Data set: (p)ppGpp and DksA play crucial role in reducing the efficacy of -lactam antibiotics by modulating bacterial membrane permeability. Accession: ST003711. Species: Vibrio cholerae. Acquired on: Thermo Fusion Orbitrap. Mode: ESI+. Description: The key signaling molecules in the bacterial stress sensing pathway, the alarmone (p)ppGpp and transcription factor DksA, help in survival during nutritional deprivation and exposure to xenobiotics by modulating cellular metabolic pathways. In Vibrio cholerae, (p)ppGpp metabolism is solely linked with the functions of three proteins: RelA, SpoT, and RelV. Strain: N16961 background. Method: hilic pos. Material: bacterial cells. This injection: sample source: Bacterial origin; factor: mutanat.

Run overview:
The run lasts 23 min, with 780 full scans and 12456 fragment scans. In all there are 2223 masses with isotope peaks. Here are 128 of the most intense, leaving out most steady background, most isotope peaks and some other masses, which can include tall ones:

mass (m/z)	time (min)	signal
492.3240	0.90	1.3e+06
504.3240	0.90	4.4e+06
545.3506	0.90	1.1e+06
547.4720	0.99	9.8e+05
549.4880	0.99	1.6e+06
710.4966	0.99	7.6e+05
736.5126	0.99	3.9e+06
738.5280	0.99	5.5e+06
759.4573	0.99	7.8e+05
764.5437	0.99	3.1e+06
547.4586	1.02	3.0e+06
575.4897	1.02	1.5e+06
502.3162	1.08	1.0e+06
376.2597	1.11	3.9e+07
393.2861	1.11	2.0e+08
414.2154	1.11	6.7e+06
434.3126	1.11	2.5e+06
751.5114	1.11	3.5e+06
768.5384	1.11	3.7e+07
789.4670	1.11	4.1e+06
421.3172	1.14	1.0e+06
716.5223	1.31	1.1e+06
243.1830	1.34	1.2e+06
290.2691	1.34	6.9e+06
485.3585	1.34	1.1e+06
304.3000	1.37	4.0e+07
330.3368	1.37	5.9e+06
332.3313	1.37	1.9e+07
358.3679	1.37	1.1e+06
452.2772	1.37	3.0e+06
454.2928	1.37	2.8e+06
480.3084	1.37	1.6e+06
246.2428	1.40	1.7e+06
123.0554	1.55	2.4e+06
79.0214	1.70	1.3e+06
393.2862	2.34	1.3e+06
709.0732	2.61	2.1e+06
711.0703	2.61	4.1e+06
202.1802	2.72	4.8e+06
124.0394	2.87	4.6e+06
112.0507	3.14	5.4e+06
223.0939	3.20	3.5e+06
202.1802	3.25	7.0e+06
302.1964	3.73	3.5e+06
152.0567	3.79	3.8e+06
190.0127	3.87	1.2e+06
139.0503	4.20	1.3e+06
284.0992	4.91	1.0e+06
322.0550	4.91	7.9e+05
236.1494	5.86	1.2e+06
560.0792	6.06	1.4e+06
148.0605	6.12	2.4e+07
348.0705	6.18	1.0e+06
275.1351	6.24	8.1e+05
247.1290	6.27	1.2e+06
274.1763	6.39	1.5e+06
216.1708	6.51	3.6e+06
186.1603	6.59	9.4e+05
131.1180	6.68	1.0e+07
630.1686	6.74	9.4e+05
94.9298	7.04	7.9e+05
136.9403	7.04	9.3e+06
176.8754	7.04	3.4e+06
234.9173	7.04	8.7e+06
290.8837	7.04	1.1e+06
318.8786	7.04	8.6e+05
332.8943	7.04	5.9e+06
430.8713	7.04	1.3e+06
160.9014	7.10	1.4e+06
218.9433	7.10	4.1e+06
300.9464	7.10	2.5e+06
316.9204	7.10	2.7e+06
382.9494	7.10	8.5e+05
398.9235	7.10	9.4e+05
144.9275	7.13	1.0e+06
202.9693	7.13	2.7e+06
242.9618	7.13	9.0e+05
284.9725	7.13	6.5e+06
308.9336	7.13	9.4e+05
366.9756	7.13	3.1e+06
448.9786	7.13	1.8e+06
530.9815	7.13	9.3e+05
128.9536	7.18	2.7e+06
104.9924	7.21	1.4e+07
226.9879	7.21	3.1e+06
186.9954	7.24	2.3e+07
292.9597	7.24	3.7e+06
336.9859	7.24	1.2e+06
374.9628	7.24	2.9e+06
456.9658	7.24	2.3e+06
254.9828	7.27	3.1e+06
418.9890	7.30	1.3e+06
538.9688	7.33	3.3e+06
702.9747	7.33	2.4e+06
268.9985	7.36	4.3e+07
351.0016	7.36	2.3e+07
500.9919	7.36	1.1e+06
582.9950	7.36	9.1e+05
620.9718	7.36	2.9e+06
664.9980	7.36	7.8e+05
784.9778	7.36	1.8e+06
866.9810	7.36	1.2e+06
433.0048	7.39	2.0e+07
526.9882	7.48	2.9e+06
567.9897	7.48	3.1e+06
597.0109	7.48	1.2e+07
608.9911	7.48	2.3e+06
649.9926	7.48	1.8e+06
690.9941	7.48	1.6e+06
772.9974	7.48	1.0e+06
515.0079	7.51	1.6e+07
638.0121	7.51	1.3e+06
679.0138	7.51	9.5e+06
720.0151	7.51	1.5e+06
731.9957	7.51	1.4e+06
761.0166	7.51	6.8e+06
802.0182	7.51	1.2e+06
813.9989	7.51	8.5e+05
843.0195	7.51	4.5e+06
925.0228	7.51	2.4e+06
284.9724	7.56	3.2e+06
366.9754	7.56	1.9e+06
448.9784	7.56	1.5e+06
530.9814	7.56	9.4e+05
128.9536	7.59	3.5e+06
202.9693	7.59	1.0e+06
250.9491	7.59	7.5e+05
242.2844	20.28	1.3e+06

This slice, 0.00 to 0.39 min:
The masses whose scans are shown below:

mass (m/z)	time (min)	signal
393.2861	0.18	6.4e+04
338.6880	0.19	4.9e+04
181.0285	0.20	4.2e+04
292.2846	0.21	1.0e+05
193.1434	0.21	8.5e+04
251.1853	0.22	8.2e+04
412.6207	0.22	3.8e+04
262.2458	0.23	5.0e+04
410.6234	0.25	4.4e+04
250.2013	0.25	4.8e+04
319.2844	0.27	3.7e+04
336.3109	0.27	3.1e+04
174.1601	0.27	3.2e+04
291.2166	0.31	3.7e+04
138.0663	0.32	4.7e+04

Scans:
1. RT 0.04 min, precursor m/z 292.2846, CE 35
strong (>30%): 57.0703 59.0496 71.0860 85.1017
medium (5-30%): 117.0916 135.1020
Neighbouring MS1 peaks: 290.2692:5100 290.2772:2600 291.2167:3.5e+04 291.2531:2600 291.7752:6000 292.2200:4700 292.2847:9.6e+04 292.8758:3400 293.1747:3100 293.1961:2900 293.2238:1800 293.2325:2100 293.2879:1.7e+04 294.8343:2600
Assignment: C16H38NO3+; most likely C16H34O3 as [M+NH4]+. No structure assigned. (p = 0.95).
Peak formulas, by exact mass:
- 135.1020 C6H15O3+
- 117.0916 C6H13O2+
- 85.1017 C6H13+
- 71.0860 C5H11+
- 59.0496 C3H7O+
- 57.0703 C4H9+

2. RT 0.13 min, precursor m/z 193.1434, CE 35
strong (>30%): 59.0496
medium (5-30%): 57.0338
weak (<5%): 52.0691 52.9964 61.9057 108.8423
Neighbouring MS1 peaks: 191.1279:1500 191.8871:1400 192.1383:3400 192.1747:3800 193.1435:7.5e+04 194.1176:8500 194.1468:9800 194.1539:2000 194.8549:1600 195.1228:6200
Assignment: Composition C9H21O4+; not identified further. (p = 0.95).
Ranked candidates for C9H20O4 [M+H]+:
- 0.26 2-[2-(2-hydroxypropoxy)propoxy]propan-1-ol, CC(O)COC(C)COC(C)CO
- 0.04 CC(CO)OCCCOCCCO (in silico)
- 0.03 2-[2-(1-hydroxypropan-2-yloxy)propoxy]propan-1-ol, CC(CO)OCC(C)OC(C)CO
- 0.67 other
Peak formulas, by exact mass:
- 59.0496 C3H7O+
- 57.0338 C3H5O+

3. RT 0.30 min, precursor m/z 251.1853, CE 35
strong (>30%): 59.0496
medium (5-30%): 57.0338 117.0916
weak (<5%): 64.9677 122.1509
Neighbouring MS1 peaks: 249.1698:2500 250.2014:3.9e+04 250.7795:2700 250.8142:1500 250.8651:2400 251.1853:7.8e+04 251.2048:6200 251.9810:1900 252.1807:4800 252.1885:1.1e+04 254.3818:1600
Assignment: Tentatively Tetrapropylene glycol, CC(O)COC(C)COC(C)COC(C)CO or a related isomer (C12H26O5, [M+H]+). (p = 0.51). Class: Organooxygen compounds.
Ranked candidates for C12H26O5 [M+H]+:
- 0.32 Tetrapropylene glycol, CC(O)COC(C)COC(C)COC(C)CO
- 0.07 CC(O)COCC(C)OC(C)COCC(C)O
- 0.06 1-[2-[2-(2-hydroxypropoxy)propoxy]propoxy]propan-2-ol, CC(O)COCC(C)OCC(C)OCC(C)O
- 0.04 3-[3-[3-(3-hydroxypropoxy)propoxy]propoxy]propan-1-ol, OCCCOCCCOCCCOCCCO
- 0.51 other
Peak formulas, by exact mass:
- 117.0916 C6H13O2+
- 59.0496 C3H7O+
- 57.0338 C3H5O+

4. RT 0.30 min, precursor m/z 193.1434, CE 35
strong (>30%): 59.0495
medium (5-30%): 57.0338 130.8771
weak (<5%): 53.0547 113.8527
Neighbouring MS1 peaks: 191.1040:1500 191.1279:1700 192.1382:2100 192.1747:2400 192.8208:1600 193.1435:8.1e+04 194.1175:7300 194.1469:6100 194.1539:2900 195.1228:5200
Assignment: C9H21O4+; most likely C9H20O4 as [M+H]+. No structure assigned. (p = 0.72).
Peak formulas, by exact mass:
- 59.0495 C3H7O+
- 57.0338 C3H5O+

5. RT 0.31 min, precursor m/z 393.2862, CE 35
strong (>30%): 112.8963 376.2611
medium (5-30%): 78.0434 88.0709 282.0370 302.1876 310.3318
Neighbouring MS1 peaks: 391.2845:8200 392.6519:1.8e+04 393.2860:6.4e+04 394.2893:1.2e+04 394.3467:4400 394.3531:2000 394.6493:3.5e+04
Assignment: Composition C21H37N4O3+; not identified further. This scan alone may not settle the call. (p = 0.92).
Peak formulas, by exact mass:
- 376.2611 C21H34N3O3+

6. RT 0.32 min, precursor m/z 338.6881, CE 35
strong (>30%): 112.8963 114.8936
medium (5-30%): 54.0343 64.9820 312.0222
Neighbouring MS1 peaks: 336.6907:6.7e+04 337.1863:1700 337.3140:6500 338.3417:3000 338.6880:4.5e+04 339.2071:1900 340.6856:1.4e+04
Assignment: Likely inorganic or metal-containing ion. This scan alone may not settle the call. (p = 0.78)

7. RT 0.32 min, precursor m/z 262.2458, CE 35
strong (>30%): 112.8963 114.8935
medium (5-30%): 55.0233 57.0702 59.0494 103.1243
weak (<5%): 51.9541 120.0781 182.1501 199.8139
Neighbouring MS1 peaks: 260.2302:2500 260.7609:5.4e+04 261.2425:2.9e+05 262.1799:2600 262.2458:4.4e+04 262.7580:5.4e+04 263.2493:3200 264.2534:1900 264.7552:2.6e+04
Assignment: Composition C15H33O3+; not identified further. The selected precursor is its M+1 isotope peak. The spectrum may be mixed.

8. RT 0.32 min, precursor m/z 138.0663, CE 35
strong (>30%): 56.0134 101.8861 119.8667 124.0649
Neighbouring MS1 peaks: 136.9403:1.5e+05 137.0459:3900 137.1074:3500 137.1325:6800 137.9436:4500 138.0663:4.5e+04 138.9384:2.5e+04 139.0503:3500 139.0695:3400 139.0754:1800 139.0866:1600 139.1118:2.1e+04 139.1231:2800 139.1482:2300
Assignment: Composition C6H8N3O+; not identified further. Some main peaks are unassigned, so the spectrum may be mixed.

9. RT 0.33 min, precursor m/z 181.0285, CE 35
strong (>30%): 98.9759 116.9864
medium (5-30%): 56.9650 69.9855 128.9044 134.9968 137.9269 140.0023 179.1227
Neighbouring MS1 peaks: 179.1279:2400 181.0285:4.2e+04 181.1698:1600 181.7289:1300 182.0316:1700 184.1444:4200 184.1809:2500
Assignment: Likely inorganic or metal-containing ion. (p = 0.80)

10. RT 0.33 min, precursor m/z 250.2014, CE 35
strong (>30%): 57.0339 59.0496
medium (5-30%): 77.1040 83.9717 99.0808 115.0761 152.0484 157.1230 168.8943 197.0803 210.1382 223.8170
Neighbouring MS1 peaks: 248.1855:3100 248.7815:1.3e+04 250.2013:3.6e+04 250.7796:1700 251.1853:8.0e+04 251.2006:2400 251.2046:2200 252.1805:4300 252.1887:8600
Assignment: Ion formula probably C12H28NO4+. (p = 0.67).
Ranked candidates for C12H24O4 [M+NH4]+:
- 0.31 C=CCOCC(C)OCC(C)OCC(C)O
- 0.05 2-[2-(2-prop-2-enoxypropoxy)propoxy]propan-1-ol, C=CCOC(C)COC(C)COC(C)CO
- 0.64 other
Peak formulas, by exact mass:
- 157.1230 C9H17O2+
- 115.0761 C6H11O2+
- 99.0808 C6H11O+
- 59.0496 C3H7O+
- 57.0339 C3H5O+

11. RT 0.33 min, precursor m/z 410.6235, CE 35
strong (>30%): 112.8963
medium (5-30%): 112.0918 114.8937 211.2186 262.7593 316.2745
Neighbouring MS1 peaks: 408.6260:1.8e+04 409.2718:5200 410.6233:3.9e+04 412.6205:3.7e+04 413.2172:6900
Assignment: Likely inorganic or metal-containing ion. This scan alone may not settle the call. (p = 0.78)

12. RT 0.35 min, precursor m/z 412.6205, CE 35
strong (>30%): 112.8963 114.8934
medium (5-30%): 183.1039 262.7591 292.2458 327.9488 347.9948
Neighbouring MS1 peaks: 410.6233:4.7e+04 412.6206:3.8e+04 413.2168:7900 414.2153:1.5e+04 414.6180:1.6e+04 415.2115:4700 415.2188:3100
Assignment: Likely inorganic or metal-containing ion. This scan alone may not settle the call. (p = 0.78)

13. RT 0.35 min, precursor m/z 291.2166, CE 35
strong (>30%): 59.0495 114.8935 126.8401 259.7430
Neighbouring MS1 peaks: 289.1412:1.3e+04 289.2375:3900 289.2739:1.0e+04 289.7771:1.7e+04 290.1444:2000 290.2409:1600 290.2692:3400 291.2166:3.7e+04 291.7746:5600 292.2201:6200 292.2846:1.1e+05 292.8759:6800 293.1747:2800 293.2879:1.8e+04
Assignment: Ion formula probably C15H31O5+. Some main peaks are unassigned, so the spectrum may be mixed.

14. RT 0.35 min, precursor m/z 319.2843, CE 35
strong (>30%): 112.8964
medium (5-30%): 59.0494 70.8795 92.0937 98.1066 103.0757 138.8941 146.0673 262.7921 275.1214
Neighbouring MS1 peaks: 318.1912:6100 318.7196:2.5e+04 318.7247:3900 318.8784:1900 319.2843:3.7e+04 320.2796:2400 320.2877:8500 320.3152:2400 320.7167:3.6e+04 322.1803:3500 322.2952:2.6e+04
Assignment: No annotation.

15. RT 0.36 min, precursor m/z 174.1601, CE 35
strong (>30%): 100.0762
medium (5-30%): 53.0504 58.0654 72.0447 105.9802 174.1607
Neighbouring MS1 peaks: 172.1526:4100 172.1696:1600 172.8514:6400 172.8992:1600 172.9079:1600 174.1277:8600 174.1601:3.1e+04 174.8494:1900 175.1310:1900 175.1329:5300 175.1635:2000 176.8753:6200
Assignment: C8H20N3O+; most likely C8H19N3O as [M+H]+. No structure assigned. (p = 0.89). Class: Carboxylic acids and derivatives.
Peak formulas, by exact mass:
- 174.1607 precursor
- 100.0762 C5H10NO+
- 72.0447 C3H6NO+
- 58.0654 C3H8N+

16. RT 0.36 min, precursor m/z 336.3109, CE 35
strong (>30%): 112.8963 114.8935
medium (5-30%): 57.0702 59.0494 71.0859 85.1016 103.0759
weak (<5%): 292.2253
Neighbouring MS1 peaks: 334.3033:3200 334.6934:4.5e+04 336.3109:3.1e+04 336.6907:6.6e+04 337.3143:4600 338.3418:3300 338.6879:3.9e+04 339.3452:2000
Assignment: Ion formula probably C18H42NO4+. Some main peaks are unassigned, so the spectrum may be mixed. The spectrum may be mixed.

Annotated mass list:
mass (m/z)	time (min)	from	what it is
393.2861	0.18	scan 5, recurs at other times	probably C21H37N4O3+ (perhaps background, or a peak's tail)
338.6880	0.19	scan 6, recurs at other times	probably an inorganic or metal-containing ion (perhaps background, or a peak's tail)
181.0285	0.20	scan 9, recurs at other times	probably an inorganic or metal-containing ion (perhaps background, or a peak's tail)
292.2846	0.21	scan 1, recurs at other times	probably C16H34O3 [M+NH4]+ (perhaps background, or a peak's tail)
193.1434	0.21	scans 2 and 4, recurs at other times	probably C9H20O4 [M+H]+ (perhaps background, or a peak's tail)
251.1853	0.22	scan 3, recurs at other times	tentatively Tetrapropylene glycol or an isomer, C12H26O5 [M+H]+, usually a lab contaminant (perhaps background, or a peak's tail)
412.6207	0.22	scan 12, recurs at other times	probably an inorganic or metal-containing ion (perhaps background, or a peak's tail)
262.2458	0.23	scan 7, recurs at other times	perhaps an isotope peak of C15H33O3+ (perhaps background, or a peak's tail)
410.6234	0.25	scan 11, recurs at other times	probably an inorganic or metal-containing ion (perhaps background, or a peak's tail)
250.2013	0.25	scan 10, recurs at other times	tentatively C12H28NO4+ (perhaps background, or a peak's tail)
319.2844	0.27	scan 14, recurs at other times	unlabelled (perhaps background, or a peak's tail)
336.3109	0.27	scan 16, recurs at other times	tentatively C18H42NO4+ (the spectrum may be mixed) (perhaps background, or a peak's tail)
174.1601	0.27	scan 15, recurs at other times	probably C8H19N3O [M+H]+ (perhaps background, or a peak's tail)
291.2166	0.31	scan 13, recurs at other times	tentatively C15H31O5+ (the spectrum may be mixed) (perhaps background, or a peak's tail)
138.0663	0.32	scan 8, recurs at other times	probably C6H8N3O+ (the spectrum may be mixed) (perhaps background, or a peak's tail)